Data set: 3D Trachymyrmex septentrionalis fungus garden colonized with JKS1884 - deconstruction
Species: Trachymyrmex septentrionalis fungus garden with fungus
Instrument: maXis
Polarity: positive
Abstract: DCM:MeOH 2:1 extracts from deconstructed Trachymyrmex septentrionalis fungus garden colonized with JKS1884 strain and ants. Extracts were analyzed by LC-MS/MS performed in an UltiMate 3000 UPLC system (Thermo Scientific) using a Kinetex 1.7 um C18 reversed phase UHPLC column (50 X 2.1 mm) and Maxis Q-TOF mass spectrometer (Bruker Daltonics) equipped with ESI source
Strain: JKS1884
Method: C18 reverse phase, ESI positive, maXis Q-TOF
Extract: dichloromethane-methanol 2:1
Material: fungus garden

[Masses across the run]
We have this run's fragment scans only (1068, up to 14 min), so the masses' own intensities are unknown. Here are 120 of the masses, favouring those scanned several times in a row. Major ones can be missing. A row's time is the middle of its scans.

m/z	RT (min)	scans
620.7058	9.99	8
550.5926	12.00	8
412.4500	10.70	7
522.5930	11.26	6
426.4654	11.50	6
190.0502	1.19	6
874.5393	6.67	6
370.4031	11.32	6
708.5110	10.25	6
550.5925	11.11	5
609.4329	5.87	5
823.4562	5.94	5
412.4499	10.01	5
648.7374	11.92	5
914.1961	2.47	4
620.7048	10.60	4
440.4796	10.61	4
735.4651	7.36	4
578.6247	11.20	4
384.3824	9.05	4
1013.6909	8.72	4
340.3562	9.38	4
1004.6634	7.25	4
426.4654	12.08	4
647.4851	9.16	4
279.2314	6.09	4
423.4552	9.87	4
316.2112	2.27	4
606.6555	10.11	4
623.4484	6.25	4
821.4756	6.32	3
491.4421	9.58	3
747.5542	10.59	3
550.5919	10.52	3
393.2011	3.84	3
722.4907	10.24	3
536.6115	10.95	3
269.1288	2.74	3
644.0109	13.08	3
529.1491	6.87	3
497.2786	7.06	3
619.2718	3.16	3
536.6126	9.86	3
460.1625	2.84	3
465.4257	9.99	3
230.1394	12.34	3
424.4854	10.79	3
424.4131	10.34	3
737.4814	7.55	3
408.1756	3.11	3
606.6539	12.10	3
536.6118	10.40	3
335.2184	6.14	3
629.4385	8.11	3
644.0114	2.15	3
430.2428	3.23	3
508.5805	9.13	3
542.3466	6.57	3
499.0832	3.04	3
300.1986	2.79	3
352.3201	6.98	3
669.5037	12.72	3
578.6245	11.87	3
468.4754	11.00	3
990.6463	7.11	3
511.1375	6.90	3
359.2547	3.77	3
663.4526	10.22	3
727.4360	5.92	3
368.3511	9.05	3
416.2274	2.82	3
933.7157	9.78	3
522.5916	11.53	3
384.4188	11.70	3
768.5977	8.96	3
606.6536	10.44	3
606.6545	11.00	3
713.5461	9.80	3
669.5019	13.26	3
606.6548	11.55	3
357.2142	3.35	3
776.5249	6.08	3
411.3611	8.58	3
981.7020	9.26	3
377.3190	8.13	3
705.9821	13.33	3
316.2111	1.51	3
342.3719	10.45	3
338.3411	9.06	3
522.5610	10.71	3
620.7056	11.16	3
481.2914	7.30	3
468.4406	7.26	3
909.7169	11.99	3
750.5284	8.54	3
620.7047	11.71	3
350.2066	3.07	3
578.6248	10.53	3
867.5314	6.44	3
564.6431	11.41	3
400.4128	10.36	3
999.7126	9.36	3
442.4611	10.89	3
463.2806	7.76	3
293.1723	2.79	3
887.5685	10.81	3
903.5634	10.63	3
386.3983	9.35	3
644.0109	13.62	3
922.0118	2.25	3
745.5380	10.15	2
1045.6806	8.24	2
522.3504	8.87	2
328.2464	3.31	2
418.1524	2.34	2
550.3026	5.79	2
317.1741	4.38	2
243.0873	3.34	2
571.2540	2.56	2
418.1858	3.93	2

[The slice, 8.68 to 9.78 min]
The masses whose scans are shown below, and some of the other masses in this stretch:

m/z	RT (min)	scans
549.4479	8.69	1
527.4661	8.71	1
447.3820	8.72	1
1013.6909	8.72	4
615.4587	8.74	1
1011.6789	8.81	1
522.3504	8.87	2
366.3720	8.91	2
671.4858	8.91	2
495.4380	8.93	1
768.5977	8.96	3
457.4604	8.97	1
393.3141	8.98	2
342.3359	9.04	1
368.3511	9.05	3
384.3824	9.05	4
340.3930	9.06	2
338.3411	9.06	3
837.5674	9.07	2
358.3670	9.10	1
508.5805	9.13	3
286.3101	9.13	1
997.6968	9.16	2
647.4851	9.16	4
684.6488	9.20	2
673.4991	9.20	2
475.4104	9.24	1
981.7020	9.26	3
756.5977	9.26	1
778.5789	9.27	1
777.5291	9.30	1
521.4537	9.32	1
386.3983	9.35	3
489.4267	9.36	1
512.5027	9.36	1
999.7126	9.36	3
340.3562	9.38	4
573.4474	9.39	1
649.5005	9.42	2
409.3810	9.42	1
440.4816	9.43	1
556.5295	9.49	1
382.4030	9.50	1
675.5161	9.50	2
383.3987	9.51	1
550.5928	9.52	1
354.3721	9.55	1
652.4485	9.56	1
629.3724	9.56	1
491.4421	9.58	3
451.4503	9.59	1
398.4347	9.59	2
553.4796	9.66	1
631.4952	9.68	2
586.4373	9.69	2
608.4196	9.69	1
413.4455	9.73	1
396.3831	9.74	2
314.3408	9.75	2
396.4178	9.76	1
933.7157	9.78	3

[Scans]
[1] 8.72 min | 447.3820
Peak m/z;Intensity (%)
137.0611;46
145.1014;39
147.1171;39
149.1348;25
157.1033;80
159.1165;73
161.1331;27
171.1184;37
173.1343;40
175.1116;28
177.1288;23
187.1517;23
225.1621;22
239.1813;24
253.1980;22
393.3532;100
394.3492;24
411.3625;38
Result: Mass differences fit 2 H2O to 411.3625, 3 H2O to 393.3532. Low-mass fragments fit 161.1331 C12H17+, 159.1165 C12H15+, 147.1171 C11H15+, 145.1014 C11H13+.

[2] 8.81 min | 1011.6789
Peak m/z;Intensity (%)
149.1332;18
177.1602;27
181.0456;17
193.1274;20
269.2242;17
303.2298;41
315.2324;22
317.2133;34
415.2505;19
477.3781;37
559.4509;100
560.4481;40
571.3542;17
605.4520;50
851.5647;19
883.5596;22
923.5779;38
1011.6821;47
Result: Low-mass fragments fit 149.1332 C11H17+.

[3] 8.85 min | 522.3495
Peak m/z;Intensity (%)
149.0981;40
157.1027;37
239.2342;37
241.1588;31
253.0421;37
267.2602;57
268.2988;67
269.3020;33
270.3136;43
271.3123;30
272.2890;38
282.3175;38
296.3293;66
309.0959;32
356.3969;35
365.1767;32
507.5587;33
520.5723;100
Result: Unassigned.

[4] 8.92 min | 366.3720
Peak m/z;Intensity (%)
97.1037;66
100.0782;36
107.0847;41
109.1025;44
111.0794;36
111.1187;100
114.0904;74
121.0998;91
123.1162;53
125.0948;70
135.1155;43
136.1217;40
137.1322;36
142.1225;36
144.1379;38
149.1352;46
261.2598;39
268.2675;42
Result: Low-mass fragments fit 137.1322 C10H17+, 123.1162 C9H15+.

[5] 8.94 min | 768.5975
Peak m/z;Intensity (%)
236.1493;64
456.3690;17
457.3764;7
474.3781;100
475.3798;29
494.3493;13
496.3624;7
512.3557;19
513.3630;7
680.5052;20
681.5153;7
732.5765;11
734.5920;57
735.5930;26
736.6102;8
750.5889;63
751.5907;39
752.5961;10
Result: Mass differences fit H2O to 750.5889, 2 H2O to 732.5765.

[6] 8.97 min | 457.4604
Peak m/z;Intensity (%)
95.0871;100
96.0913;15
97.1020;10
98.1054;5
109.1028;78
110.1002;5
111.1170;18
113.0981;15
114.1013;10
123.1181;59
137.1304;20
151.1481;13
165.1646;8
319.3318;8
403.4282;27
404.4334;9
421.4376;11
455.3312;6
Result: Peaks explained: 151.1481 C11H19+, 111.1170 C8H15+, 97.1020 C7H13+. Likely formula C29H60O3 ([M+H]+, ion C29H61O3+). Some main peaks are unassigned, so the spectrum may be mixed.

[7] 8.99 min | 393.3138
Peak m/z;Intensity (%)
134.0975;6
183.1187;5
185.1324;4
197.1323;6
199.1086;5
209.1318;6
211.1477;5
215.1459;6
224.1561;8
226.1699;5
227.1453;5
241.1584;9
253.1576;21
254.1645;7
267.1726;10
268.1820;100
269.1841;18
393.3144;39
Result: Candidate ion formulas, none certain: C28H41O+ 0.64. Assuming C28H41O+: fragments: 241.1584 C17H21O+, 209.1318 C16H17+.

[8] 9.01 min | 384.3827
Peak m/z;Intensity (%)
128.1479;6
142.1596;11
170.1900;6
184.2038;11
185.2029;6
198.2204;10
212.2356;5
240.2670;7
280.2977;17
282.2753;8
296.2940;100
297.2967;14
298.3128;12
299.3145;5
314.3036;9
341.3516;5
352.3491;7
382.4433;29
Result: Ion formula probably C24H50NO2+. A better scan would help confirm this. Estimated probability 0.88.

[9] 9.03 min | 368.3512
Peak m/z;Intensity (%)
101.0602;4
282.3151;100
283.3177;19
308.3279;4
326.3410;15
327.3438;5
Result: Fragments: 326.3410 C21H44NO+, 282.3151 C19H40N+, 101.0602 C5H9O2+. Ion formula C23H46NO2+; adduct and structure open. Estimated probability 0.99.

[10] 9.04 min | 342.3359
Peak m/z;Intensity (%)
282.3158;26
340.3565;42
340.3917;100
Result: Likely formula C21H43NO2 ([M+H]+, ion C21H44NO2+). Some main peaks are unassigned, so the spectrum may be mixed.

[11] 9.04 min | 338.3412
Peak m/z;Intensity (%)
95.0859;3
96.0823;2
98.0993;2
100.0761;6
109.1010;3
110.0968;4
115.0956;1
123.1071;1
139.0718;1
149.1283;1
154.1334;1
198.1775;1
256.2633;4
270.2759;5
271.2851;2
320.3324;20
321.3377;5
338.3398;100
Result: Candidate ion formulas, none certain: C22H44NO+ 0.96. If right, neutral C22H43NO, [M+H]+. Mass differences fit H2O to 320.3324. Low-mass fragments fit 110.0968 C7H12N+, 109.1010 C8H13+, 100.0761 C5H10NO+, 95.0859 C7H11+.

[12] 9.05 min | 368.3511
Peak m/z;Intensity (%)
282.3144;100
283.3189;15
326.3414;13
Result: Ion formula C23H46NO2+; adduct and structure open. A better scan would help confirm this.

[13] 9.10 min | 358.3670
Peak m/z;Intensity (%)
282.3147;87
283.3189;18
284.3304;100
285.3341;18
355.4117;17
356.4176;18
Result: Candidate ion formulas, none certain: C22H48NO2+ 0.50.

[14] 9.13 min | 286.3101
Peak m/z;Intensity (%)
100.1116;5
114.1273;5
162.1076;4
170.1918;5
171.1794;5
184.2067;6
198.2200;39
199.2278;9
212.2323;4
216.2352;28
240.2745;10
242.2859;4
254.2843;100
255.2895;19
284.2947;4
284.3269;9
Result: Mass differences fit CH4O to 254.2843. Low-mass fragments fit 100.1116 C6H14N+.

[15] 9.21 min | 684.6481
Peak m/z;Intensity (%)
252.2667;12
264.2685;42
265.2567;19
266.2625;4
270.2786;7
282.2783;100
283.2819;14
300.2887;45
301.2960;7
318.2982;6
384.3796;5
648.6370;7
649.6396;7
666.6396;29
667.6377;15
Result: Ion formula probably C42H86NO5+. This spectrum alone may not be enough to confirm it. Estimated probability 0.53.

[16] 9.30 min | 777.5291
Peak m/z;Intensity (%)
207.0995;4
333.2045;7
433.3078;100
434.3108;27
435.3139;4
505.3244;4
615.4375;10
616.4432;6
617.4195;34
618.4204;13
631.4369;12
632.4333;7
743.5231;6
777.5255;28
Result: Ion formula probably C43H78KO9+. This ion alone may not settle the call. Estimated probability 0.68.

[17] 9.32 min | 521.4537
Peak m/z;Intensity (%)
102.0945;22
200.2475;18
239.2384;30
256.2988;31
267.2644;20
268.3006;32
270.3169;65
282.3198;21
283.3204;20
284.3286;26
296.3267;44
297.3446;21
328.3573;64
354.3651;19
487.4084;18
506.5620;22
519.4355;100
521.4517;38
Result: No annotation.

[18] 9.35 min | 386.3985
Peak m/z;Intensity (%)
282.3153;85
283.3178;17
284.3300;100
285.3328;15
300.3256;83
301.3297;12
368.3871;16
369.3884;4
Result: Ion formula probably C24H52NO2+. This ion alone may not settle the call. Estimated probability 0.61.

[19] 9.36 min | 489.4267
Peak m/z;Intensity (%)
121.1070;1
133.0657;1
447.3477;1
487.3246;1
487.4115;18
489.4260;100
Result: Candidate ion formulas, none certain: C27H57N2O5+ 0.13.

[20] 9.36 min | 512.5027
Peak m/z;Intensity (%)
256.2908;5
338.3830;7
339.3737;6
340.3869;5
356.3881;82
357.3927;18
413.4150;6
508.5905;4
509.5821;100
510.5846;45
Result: Assigned product ions: 413.4150 C30H53+, 356.3881 C23H50NO+. Ion formula probably C32H66NO3+. Some main peaks are unassigned, so the spectrum may be mixed.

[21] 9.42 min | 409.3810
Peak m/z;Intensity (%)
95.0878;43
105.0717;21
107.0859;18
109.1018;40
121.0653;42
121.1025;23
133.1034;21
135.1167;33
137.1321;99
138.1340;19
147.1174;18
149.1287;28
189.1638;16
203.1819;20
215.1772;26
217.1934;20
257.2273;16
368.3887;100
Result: Low-mass fragments fit 149.1287 C6H17N2O2+, 137.1321 C10H17+, 135.1167 C10H15+, 121.0653 C8H9O+, 109.1018 C8H13+.

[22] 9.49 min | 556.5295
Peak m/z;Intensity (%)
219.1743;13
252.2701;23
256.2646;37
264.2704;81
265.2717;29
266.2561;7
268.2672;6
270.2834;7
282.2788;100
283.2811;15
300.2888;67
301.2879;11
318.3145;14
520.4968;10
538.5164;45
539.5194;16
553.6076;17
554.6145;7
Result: Fragments: 282.2788 C18H36NO+, 264.2704 C18H34N+. Probably Cer 34:0;O3, C34H69NO4, as [M+H]+. Estimated probability 0.75.

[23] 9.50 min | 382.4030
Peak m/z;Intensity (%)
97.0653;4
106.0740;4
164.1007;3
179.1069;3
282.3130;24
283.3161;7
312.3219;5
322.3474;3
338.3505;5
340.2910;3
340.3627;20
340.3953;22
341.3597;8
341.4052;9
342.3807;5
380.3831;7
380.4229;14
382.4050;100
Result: Ion formula probably C25H52NO+. A better scan would help confirm this.

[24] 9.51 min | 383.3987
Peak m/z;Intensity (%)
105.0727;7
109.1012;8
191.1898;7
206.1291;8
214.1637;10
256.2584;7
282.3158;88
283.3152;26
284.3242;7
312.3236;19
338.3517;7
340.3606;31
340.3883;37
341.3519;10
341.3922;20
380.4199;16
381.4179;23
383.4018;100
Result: Mass differences fit C3H6 to 341.3519. Low-mass fragments fit 109.1012 C8H13+.

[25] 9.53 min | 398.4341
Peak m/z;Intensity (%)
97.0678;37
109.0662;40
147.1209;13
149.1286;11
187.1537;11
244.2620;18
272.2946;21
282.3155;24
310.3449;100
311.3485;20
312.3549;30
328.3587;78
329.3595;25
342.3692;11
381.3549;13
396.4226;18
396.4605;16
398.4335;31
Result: Fragment formulas: 328.3587 C21H46NO+, 282.3155 C19H40N+, 272.2946 C17H38NO+. Ion formula probably C26H56NO+.

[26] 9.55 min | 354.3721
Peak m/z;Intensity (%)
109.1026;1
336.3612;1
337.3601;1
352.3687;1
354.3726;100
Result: Ion formula C23H48NO+; adduct and structure open.

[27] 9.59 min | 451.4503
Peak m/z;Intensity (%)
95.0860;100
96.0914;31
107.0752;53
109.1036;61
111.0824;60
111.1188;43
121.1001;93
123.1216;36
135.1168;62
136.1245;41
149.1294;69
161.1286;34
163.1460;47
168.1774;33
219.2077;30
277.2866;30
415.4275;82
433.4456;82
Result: Assigned ions: 135.1168 C10H15+, 95.0860 C7H11+. Tentatively the lipid FA 30:1 (C30H58O2, [M+H]+).

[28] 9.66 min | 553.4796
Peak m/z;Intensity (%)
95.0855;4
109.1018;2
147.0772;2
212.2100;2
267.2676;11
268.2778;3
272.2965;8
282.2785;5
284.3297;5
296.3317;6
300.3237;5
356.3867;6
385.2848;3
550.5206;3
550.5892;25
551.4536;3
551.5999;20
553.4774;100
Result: Low-mass fragments fit 109.1018 C8H13+, 95.0855 C7H11+.

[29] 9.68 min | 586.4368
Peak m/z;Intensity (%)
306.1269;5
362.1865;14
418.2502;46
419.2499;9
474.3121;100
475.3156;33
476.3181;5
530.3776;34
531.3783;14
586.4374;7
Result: Fragments: 530.3776 C32H53NO3P+, 474.3121 C28H45NO3P+, 418.2502 C24H37NO3P+. Likely formula C36H60NO3P ([M+H]+, ion C36H61NO3P+). Estimated probability 0.83. Likely class: Benzene and substituted derivatives.
Candidates for C36H60NO3P [M+H]+, with the chance of each: CCCCN(CCCC)P(=O)(Oc1ccc(C(C)(C)C)cc1C(C)(C)C)Oc1ccc(C(C)(C)C)cc1C(C)(C)C (in silico): 11%; CC(C)(C)c1cc(C(C)(C)C)c(OP(N)(=O)Oc2c(C(C)(C)C)cc(C(C)(C)C)cc2C(C)(C)C)c(C(C)(C)C)c1 (in silico): 3%; something else: 86%

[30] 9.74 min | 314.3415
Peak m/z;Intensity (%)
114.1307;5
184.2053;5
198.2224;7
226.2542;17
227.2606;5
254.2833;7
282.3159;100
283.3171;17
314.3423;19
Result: Fragment formulas: 282.3159 C19H40N+, 254.2833 C17H36N+, 226.2542 C15H32N+. Likely formula C20H43NO ([M+H]+, ion C20H44NO+). Estimated probability 0.91.

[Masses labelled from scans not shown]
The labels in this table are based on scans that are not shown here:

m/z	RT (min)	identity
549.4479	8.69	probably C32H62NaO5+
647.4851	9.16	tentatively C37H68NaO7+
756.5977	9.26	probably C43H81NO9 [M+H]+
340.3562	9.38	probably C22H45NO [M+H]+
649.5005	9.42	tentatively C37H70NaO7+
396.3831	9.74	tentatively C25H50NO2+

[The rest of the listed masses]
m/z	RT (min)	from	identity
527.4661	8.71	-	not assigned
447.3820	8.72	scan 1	not assigned
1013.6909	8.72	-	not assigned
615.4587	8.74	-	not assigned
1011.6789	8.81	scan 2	not assigned
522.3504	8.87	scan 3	not assigned
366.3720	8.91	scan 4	not assigned
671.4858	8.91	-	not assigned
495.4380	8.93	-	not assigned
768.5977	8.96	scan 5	not assigned
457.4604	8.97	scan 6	probably C29H60O3 [M+H]+ (the spectrum may be mixed)
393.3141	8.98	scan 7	not assigned
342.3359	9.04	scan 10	probably C21H43NO2 [M+H]+ (the spectrum may be mixed)
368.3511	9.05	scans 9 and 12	C23H46NO2+
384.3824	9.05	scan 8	tentatively C24H50NO2+
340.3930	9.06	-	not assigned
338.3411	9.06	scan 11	not assigned
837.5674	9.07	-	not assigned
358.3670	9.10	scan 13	not assigned
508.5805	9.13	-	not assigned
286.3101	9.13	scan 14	not assigned
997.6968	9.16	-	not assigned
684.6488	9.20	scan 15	tentatively C42H86NO5+
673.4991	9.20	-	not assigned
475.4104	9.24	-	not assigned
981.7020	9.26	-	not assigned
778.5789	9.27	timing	probably [M+Na]+ of the molecule that gives 756.5977 (C43H81NO9)
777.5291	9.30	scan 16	tentatively C43H78KO9+
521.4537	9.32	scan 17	not assigned
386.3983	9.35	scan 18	tentatively C24H52NO2+
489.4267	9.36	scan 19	not assigned
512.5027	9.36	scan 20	tentatively C32H66NO3+ (the spectrum may be mixed)
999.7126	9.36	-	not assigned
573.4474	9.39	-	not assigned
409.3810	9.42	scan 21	not assigned
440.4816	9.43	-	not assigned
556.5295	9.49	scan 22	likely Cer 34:0;O3, C34H69NO4 [M+H]+
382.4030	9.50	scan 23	tentatively C25H52NO+
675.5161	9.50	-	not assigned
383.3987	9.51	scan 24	not assigned
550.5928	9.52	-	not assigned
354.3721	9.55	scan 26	probably C23H48NO+
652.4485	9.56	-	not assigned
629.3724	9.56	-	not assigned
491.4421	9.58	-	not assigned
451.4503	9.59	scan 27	tentatively FA 30:1, C30H58O2 [M+H]+
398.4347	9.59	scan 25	tentatively C26H56NO+
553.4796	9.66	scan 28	not assigned
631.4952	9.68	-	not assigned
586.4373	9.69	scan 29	probably C36H60NO3P [M+H]+
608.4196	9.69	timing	probably [M+Na]+ of the molecule that gives 586.4373 (C36H60NO3P)
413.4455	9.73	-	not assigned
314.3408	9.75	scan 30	probably C20H43NO [M+H]+
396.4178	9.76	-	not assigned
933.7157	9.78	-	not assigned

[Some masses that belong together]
- At 9.26 min, 2 masses probably come from one molecule, C43H81NO9: 756.5977 [M+H]+ and 778.5789 [M+Na]+.
- At 9.69 min, 2 masses probably come from one molecule, C36H60NO3P: 586.4373 [M+H]+ and 608.4196 [M+Na]+.